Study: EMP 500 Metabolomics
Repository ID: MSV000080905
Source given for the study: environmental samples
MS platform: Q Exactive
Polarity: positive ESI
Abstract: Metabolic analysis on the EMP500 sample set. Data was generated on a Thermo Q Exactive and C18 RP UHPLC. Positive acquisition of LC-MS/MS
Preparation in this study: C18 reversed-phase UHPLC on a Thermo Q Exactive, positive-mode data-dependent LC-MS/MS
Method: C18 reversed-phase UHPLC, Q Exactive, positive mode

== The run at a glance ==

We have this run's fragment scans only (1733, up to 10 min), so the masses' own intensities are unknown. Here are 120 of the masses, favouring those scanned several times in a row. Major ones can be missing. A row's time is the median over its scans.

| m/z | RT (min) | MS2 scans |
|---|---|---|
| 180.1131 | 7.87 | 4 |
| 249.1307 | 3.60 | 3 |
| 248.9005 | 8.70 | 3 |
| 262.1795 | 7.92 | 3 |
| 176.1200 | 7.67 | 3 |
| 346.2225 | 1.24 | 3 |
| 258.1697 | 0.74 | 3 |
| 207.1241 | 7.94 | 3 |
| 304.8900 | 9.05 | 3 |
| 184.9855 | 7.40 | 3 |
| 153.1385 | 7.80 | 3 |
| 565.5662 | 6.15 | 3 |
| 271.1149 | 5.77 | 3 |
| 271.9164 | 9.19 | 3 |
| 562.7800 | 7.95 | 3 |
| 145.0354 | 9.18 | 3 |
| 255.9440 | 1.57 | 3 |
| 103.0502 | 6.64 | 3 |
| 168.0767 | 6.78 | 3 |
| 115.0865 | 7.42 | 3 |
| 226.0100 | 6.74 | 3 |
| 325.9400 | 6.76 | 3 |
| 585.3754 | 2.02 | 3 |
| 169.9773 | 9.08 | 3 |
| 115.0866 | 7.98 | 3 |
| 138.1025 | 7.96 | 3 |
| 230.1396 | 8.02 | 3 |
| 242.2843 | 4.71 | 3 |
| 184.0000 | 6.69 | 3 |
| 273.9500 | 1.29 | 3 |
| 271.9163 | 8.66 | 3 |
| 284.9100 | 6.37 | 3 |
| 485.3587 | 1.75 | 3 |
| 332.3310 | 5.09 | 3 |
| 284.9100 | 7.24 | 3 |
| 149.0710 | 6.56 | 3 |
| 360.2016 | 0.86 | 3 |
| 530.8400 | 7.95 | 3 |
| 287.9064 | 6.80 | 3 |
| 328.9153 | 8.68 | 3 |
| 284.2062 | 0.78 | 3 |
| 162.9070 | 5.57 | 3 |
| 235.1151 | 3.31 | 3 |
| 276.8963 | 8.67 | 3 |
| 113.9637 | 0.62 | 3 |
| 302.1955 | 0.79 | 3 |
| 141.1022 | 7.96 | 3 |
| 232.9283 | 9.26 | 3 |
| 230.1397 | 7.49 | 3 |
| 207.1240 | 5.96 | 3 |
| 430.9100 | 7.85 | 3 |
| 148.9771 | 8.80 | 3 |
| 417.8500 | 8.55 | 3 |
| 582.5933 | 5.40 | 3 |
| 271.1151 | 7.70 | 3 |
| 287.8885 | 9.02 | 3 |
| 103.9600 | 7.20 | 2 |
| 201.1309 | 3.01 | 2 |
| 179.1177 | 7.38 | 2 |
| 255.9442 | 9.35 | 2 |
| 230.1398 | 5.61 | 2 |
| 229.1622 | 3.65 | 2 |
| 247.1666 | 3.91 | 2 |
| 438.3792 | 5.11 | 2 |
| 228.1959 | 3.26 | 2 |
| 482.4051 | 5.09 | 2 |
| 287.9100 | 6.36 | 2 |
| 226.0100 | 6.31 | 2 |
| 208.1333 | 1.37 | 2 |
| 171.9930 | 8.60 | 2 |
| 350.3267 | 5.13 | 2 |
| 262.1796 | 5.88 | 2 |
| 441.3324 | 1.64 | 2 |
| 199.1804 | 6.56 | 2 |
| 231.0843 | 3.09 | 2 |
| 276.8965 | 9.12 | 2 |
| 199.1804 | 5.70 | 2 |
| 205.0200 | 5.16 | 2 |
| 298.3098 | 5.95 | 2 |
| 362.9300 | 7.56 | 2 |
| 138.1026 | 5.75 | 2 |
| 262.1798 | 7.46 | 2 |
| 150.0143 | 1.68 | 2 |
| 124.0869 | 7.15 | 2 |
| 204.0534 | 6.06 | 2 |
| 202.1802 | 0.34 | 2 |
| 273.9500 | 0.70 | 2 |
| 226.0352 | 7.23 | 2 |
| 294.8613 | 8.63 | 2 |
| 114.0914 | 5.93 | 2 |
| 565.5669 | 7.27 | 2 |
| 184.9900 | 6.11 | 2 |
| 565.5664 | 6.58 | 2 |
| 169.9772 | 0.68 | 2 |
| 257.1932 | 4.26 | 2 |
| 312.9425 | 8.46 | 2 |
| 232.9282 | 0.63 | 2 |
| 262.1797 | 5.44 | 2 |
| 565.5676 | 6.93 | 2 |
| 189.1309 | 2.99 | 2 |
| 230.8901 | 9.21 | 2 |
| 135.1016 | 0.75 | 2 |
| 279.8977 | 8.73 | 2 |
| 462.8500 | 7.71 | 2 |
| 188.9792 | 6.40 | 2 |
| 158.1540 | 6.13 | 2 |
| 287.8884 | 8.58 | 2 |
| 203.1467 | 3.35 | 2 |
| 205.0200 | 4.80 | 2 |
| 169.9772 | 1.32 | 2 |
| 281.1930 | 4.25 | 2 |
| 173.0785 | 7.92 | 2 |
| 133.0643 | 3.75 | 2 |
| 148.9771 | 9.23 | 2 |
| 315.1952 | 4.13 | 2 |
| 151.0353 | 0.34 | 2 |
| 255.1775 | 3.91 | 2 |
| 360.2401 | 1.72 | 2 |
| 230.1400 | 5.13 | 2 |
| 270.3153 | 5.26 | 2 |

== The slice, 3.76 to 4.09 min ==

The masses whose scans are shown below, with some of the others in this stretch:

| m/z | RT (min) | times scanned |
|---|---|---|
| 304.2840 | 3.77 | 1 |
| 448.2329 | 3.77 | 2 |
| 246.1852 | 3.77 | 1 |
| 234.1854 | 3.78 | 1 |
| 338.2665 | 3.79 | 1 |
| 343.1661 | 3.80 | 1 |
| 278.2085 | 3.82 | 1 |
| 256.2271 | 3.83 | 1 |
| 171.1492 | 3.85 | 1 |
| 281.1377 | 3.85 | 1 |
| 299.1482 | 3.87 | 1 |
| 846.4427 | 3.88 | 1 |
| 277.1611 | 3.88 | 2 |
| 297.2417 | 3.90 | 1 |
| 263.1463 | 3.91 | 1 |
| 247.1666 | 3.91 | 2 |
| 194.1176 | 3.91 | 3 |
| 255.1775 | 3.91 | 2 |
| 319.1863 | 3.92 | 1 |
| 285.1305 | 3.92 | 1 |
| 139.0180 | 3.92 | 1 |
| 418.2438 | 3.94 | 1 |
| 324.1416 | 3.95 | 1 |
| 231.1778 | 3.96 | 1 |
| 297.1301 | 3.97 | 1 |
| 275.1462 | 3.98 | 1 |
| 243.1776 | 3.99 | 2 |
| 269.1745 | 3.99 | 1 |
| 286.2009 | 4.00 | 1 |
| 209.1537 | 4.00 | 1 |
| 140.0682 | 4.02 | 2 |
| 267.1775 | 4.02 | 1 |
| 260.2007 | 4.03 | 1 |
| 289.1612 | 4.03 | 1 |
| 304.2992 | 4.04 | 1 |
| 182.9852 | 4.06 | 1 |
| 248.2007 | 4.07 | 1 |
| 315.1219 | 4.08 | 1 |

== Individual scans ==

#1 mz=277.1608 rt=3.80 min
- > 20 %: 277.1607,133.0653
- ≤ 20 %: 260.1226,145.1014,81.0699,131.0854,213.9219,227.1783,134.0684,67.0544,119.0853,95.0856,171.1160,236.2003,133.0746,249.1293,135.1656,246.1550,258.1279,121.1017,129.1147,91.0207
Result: Best ion formula, uncertain: C15H26NaOS+. This ion alone may not settle the call.

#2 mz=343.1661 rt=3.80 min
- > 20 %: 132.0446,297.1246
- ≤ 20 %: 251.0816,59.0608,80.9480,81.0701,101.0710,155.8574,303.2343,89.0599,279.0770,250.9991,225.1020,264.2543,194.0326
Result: [M+H]+ of C19H22N2O4; a weak lead is CCOC(=O)Nc1ccccc1Cc1ccccc1NC(=O)OCC or something close to it. Likely class: Benzene and substituted derivatives.
Peak assignments:
- 297.1246: C17H17N2O3+ loss of C2H6O
- 225.1020: C14H13N2O+
- 132.0446: C8H6NO+
- 101.0710: C4H9N2O+
- 81.0701: C6H9+
- 59.0608: C2H7N2+
Chance of each structure for C19H22N2O4 [M+H]+:
- CCOC(=O)Nc1ccccc1Cc1ccccc1NC(=O)OCC: 0.32
- CCOC(=O)Nc1ccc(Cc2ccc(NC(=O)OCC)cc2)cc1: 0.26
- CCOC(=O)Nc1ccc(Cc2ccccc2NC(=O)OCC)cc1: 0.06
- other: 0.36

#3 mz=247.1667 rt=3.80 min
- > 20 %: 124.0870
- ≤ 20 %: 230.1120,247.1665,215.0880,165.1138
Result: Composition C12H19N6+; not identified further. A better scan would help confirm this.
Peak assignments:
- 247.1665: precursor
- 124.0870: C6H10N3+

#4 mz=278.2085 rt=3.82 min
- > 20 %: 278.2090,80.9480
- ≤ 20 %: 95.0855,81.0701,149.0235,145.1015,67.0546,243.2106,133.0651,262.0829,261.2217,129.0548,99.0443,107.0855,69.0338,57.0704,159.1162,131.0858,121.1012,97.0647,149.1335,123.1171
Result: Best ion formula, uncertain: C15H29NNaO2+. This ion alone may not settle the call.
Peak assignments:
- 278.2090: precursor
- 159.1162: C12H15+
- 149.1335: C11H17+
- 145.1015: C11H13+
- 131.0858: C10H11+
- 123.1171: C9H15+
- 121.1012: C9H13+
- 107.0855: C8H11+
- 99.0443: C5H7O2+
- 97.0647: C6H9O+
- 95.0855: C7H11+
- 81.0701: C6H9+
- 69.0338: C4H5O+
- 67.0546: C5H7+
- 57.0704: C4H9+

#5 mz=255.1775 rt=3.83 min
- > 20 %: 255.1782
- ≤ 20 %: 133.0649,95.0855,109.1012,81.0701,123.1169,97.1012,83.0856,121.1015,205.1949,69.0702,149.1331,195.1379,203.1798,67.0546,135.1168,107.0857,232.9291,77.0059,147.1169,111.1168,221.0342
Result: Best ion formula, uncertain: C15H27OS+.
Peak assignments:
- 255.1782: precursor
- 205.1949: C15H25+ loss of H2OS
- 203.1798: C15H23+
- 149.1331: C11H17+
- 147.1169: C11H15+
- 135.1168: C10H15+
- 123.1169: C9H15+
- 121.1015: C9H13+
- 111.1168: C8H15+
- 109.1012: C8H13+
- 107.0857: C8H11+
- 97.1012: C7H13+
- 95.0855: C7H11+
- 83.0856: C6H11+
- 81.0701: C6H9+
- 77.0059: C2H5OS+
- 69.0702: C5H9+
- 67.0546: C5H7+

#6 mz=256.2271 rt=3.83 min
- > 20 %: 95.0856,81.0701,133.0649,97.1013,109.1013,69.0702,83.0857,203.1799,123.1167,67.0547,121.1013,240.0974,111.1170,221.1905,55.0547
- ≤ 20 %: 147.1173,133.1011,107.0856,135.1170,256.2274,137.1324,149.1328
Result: Composition C15H30NO2+; not identified further.
Peak assignments:
- 256.2274: precursor
- 221.1905: C15H25O+ loss of H2O + NH3
- 203.1799: C15H23+ loss of 2 H2O + NH3
- 137.1324: C10H17+
- 135.1170: C10H15+
- 133.1011: C10H13+
- 123.1167: C9H15+
- 121.1013: C9H13+
- 111.1170: C8H15+
- 109.1013: C8H13+
- 107.0856: C8H11+
- 97.1013: C7H13+
- 95.0856: C7H11+
- 83.0857: C6H11+
- 81.0701: C6H9+
- 69.0702: C5H9+
- 67.0547: C5H7+
- 55.0547: C4H7+

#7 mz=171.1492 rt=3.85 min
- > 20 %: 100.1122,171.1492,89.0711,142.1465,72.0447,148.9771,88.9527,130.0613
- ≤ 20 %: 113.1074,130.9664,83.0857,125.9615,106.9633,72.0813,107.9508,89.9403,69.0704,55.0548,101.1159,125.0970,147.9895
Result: Ion C9H19N2O+, likely [M+H]+ of C9H18N2O; structure open.
Peak assignments:
- 171.1492: precursor
- 113.1074: C6H13N2+ loss of C3H6O
- 100.1122: C6H14N+ loss of C3H5NO
- 89.0711: C3H9N2O+ loss of C6H10
- 83.0857: C6H11+ loss of C3H8N2O
- 72.0813: C4H10N+ loss of C5H9NO
- 72.0447: C3H6NO+ loss of C6H13N
Chance of each structure for C9H18N2O [M+H]+:
- 3-Cyclohexyl-1,1-dimethylurea, CN(C)C(=O)NC1CCCCC1: 0.33
- 1-Cyclohexyl-3-ethylurea, CCNC(=O)NC1CCCCC1: 0.04
- other: 0.63

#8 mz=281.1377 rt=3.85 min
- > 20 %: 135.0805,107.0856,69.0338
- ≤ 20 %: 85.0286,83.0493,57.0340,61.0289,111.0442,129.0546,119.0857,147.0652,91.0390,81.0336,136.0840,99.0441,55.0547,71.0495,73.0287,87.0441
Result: Composition C15H21O5+; not identified further.
Peak assignments:
- 147.0652: C6H11O4+
- 135.0805: C9H11O+
- 129.0546: C6H9O3+
- 119.0857: C9H11+
- 111.0442: C6H7O2+
- 107.0856: C8H11+
- 91.0390: C3H7O3+
- 85.0286: C4H5O2+
- 83.0493: C5H7O+
- 81.0336: C5H5O+
- 69.0338: C4H5O+
- 61.0289: C2H5O2+
- 57.0340: C3H5O+
Chance of each structure for C15H22O6 [M+H-H2O]+:
- Cc1ccc(C2OC(CO)C(O)C(C(O)CO)O2)cc1C: 0.27
- Cc1ccc(C2OCC(O)C(C(O)C(O)CO)O2)cc1C: 0.09
- Cc1ccc(C2OCC(O)C(C(O)C(O)CO)O2)c(C)c1: 0.07
- other: 0.57

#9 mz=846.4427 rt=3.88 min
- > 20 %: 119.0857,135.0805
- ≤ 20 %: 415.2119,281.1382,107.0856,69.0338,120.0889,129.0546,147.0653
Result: Best ion formula, uncertain: C48H64NO12+. This ion alone may not settle the call.
Peak assignments:
- 415.2119: C24H31O6+
- 281.1382: C15H21O5+
- 135.0805: C9H11O+
- 119.0857: C9H11+
- 107.0856: C8H11+
- 69.0338: C4H5O+

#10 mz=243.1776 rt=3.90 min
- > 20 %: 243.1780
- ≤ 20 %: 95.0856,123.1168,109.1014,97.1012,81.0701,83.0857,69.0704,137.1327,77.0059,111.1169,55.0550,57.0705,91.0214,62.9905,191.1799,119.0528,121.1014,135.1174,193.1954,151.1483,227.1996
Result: Ion C14H27OS+, likely [M+H]+ of C14H26OS; structure open. A better scan would help confirm this.
Peak assignments:
- 243.1780: precursor
- 193.1954: C14H25+ loss of H2OS
- 191.1799: C14H23+
- 151.1483: C11H19+ loss of C3H8OS
- 137.1327: C10H17+
- 135.1174: C10H15+
- 123.1168: C9H15+
- 121.1014: C9H13+
- 119.0528: C5H11OS+
- 111.1169: C8H15+
- 109.1014: C8H13+
- 97.1012: C7H13+
- 95.0856: C7H11+
- 91.0214: C3H7OS+
- 83.0857: C6H11+
- 81.0701: C6H9+
- 77.0059: C2H5OS+
- 69.0704: C5H9+
- 62.9905: CH3OS+
- 57.0705: C4H9+
- 55.0550: C4H7+

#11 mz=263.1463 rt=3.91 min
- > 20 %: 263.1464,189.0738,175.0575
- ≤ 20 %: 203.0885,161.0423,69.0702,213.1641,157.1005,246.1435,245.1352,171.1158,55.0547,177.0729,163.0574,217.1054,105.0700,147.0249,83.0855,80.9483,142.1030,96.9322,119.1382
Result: Composition C16H23OS+; not identified further.
Peak assignments:
- 263.1464: precursor
- 245.1352: C16H21S+ loss of H2O
- 217.1054: C14H17S+ loss of C2H6O
- 213.1641: C16H21+ loss of H2OS
- 203.0885: C13H15S+ loss of C3H8O
- 189.0738: C12H13S+ loss of C4H10O
- 177.0729: C11H13S+ loss of C5H10O
- 175.0575: C11H11S+ loss of C5H12O
- 171.1158: C13H15+ loss of C3H8OS
- 163.0574: C10H11S+
- 161.0423: C10H9S+
- 157.1005: C12H13+
- 105.0700: C8H9+
- 83.0855: C6H11+
- 69.0702: C5H9+
- 55.0547: C4H7+

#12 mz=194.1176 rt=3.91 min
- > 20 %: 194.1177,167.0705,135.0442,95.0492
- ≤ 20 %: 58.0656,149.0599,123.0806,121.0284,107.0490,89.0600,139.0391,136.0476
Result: Ion C11H16NO2+, likely [M+H]+ of C11H15NO2; structure open.
Peak assignments:
- 194.1177: precursor
- 149.0599: C9H9O2+ loss of C2H7N
- 135.0442: C8H7O2+ loss of C3H9N
- 123.0806: C8H11O+ loss of C3H5NO
- 121.0284: C7H5O2+ loss of C4H11N
- 107.0490: C7H7O+ loss of C4H9NO
- 95.0492: C6H7O+ loss of C5H9NO
- 58.0656: C3H8N+

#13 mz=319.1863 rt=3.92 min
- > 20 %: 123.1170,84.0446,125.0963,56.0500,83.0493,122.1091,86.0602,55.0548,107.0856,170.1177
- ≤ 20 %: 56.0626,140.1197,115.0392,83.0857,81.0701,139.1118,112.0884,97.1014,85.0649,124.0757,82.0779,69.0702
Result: Ion C14H27N2O6+, likely [M+NH4]+ of C14H23NO6; structure open. This ion alone may not settle the call.
Peak assignments:
- 170.1177: C9H16NO2+
- 139.1118: C9H15O+
- 125.0963: C8H13O+
- 124.0757: C7H10NO+
- 123.1170: C9H15+
- 115.0392: C5H7O3+
- 107.0856: C8H11+
- 97.1014: C7H13+
- 86.0602: C4H8NO+
- 85.0649: C5H9O+
- 84.0446: C4H6NO+
- 83.0857: C6H11+
- 83.0493: C5H7O+
- 81.0701: C6H9+
- 69.0702: C5H9+
- 56.0500: C3H6N+
- 55.0548: C4H7+

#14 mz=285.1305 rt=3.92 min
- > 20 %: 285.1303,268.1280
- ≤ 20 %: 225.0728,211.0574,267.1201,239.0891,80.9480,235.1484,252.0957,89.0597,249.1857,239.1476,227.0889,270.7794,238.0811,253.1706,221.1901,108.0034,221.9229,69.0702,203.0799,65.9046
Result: Best ion formula, uncertain: C16H22NaOS+. This ion alone may not settle the call.

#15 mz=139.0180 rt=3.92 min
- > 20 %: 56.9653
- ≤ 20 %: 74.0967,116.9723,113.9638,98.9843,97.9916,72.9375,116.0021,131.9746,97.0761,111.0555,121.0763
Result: Likely inorganic or metal-containing ion.

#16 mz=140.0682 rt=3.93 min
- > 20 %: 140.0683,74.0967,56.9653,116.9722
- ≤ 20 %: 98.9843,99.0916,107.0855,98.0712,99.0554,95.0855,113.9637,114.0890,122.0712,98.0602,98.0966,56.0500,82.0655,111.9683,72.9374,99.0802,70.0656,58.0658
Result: Fragments with one fitting formula: 99.0554 C4H7N2O+.

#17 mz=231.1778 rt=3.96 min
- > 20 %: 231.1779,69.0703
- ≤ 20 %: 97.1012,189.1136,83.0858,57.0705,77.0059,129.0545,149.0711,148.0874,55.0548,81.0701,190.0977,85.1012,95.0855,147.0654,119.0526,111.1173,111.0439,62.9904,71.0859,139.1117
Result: Ion C13H27OS+, likely [M+H]+ of C13H26OS; structure open. A better scan would help confirm this.
Peak assignments:
- 231.1779: precursor
- 139.1117: C9H15O+
- 119.0526: C5H11OS+
- 111.1173: C8H15+
- 97.1012: C7H13+
- 95.0855: C7H11+
- 85.1012: C6H13+
- 83.0858: C6H11+
- 81.0701: C6H9+
- 77.0059: C2H5OS+
- 71.0859: C5H11+
- 69.0703: C5H9+
- 62.9904: CH3OS+
- 57.0705: C4H9+
- 55.0548: C4H7+

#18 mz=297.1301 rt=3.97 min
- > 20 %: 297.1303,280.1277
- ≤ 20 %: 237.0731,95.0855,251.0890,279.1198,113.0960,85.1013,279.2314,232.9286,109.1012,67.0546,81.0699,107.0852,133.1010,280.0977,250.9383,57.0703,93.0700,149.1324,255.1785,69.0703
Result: Neutral losses: H2O to 279.1198, C2H6O to 251.0890. Formula candidates: C19H21OS+, score 0.55; C13H22NaO6+, score 0.22. If C19H21OS+: peaks explained: 279.1198 C19H19S+, 251.0890 C17H15S+, 237.0731 C16H13S+, 149.1324 C11H17+, 133.1010 C10H13+, 113.0960 C7H13O+, 109.1012 C8H13+, 107.0852 C8H11+, 95.0855 C7H11+, 93.0700 C7H9+, 85.1013 C6H13+, 81.0699 C6H9+, 69.0703 C5H9+, 67.0546 C5H7+, 57.0703 C4H9+.

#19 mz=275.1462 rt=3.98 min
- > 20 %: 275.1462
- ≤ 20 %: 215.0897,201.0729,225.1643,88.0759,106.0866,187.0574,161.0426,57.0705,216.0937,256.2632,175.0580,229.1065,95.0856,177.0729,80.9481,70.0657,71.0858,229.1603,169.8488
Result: Best ion formula, uncertain: C17H23OS+.
Peak assignments:
- 275.1462: precursor
- 229.1603: C16H21O+ loss of CH2S
- 225.1643: C17H21+ loss of H2OS
- 215.0897: C14H15S+ loss of C3H8O
- 201.0729: C13H13S+ loss of C4H10O
- 187.0574: C12H11S+ loss of C5H12O
- 177.0729: C11H13S+ loss of C6H10O
- 175.0580: C11H11S+
- 161.0426: C10H9S+
- 95.0856: C7H11+
- 71.0858: C5H11+
- 57.0705: C4H9+

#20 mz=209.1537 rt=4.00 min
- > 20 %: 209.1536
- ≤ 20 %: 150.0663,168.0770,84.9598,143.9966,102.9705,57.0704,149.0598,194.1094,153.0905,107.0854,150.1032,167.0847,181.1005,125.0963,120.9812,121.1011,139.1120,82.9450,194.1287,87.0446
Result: Composition C13H21O2+; not identified further. A better scan would help confirm this.

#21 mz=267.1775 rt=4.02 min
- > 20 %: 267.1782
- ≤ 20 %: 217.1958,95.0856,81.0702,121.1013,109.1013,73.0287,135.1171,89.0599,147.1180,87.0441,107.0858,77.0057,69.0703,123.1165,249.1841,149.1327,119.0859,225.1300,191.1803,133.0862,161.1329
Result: Neutral losses: C3H6 to 225.1300. Fragments with one fitting formula: 161.1329 C12H17+, 149.1327 C11H17+, 147.1180 C11H15+, 135.1171 C10H15+, 123.1165 C9H15+, 121.1013 C9H13+, 119.0859 C9H11+, 109.1013 C8H13+, 107.0858 C8H11+, 95.0856 C7H11+, 81.0702 C6H9+, 69.0703 C5H9+.

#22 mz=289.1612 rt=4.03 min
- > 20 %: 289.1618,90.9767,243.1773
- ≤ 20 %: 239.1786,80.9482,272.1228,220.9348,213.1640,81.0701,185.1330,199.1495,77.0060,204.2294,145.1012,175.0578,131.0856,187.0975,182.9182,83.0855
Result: Fragments with one fitting formula: 145.1012 C11H13+, 131.0856 C10H11+, 83.0855 C6H11+, 81.0701 C6H9+.

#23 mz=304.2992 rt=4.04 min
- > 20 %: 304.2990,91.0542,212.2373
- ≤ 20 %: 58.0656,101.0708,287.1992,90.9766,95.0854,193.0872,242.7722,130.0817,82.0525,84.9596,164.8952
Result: Likely Benzododecinium, CCCCCCCCCCCC[N+](C)(C)Cc1ccccc1 or a close isomer (C21H38N, [M]+). Likely class: Benzene and substituted derivatives.
Peak assignments:
- 304.2990: precursor
- 212.2373: C14H30N+ loss of C7H8
- 91.0542: C7H7+
- 58.0656: C3H8N+

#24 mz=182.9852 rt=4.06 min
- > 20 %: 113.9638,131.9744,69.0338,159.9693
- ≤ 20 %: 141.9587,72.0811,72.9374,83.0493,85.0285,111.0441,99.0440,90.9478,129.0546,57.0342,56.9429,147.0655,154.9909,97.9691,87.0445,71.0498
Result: Likely inorganic or metal-containing ion.

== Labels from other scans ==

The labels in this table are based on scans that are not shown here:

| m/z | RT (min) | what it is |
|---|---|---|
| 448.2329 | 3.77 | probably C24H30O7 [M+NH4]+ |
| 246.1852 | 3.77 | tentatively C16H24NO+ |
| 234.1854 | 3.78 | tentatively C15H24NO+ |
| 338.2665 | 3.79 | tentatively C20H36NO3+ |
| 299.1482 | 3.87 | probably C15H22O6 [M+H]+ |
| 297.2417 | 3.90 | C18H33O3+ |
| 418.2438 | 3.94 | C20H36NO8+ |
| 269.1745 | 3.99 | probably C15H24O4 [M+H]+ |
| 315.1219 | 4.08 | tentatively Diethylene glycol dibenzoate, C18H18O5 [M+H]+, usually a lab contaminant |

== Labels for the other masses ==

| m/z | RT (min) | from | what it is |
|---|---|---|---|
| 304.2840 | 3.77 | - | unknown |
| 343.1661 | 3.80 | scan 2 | tentatively CCOC(=O)Nc1ccccc1Cc1ccccc1NC(=O)OCC or an isomer, C19H22N2O4 [M+H]+, usually a lab contaminant |
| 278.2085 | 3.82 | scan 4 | tentatively C15H29NNaO2+ |
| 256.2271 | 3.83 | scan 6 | C15H30NO2+ |
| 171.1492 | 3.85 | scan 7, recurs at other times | probably C9H18N2O [M+H]+ (perhaps background, or a peak's tail) |
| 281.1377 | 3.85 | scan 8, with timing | probably [M+H-H2O]+ of the molecule that gives 299.1482 (C15H22O6) |
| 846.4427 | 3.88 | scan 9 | tentatively C48H64NO12+ |
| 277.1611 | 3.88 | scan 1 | tentatively C15H26NaOS+ |
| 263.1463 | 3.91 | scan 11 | C16H23OS+ |
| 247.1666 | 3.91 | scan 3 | probably C12H19N6+ |
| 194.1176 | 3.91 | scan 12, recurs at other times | probably C11H15NO2 [M+H]+ (perhaps background, or a peak's tail) |
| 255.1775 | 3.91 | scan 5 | tentatively C15H27OS+ |
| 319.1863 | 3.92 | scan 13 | probably C14H23NO6 [M+NH4]+ |
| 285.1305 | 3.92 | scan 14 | tentatively C16H22NaOS+ |
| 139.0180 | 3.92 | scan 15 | probably an inorganic or metal-containing ion |
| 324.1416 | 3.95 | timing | probably [M+Na]+ of the molecule that gives 319.1863 (C14H23NO6) |
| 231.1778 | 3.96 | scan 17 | probably C13H26OS [M+H]+ |
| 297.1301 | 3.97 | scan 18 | unknown |
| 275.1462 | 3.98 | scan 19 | tentatively C17H23OS+ |
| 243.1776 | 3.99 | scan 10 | probably C14H26OS [M+H]+ |
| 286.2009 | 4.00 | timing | probably [M+NH4]+ of the molecule that gives 269.1745 (C15H24O4) |
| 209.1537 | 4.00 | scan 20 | probably C13H21O2+ |
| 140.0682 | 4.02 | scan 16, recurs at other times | unknown (perhaps background, or a peak's tail) |
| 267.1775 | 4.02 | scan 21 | unknown |
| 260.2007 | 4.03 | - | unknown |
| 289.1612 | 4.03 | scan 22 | unknown |
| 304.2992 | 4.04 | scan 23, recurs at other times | likely Benzododecinium or an isomer, C21H38N [M]+, usually a lab contaminant (perhaps background, or a peak's tail) |
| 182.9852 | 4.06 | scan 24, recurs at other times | probably an inorganic or metal-containing ion (perhaps background, or a peak's tail) |
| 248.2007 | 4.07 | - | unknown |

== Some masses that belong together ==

- At 3.87 min, 2 masses probably come from one molecule, C15H22O6: 299.1482 [M+H]+ and 281.1377 [M+H-H2O]+.
- At 3.92 min, 2 masses probably come from one molecule, C14H23NO6: 319.1863 [M+NH4]+ and 324.1416 [M+Na]+.
- At 3.99 min, 2 masses probably come from one molecule, C15H24O4: 269.1745 [M+H]+ and 286.2009 [M+NH4]+.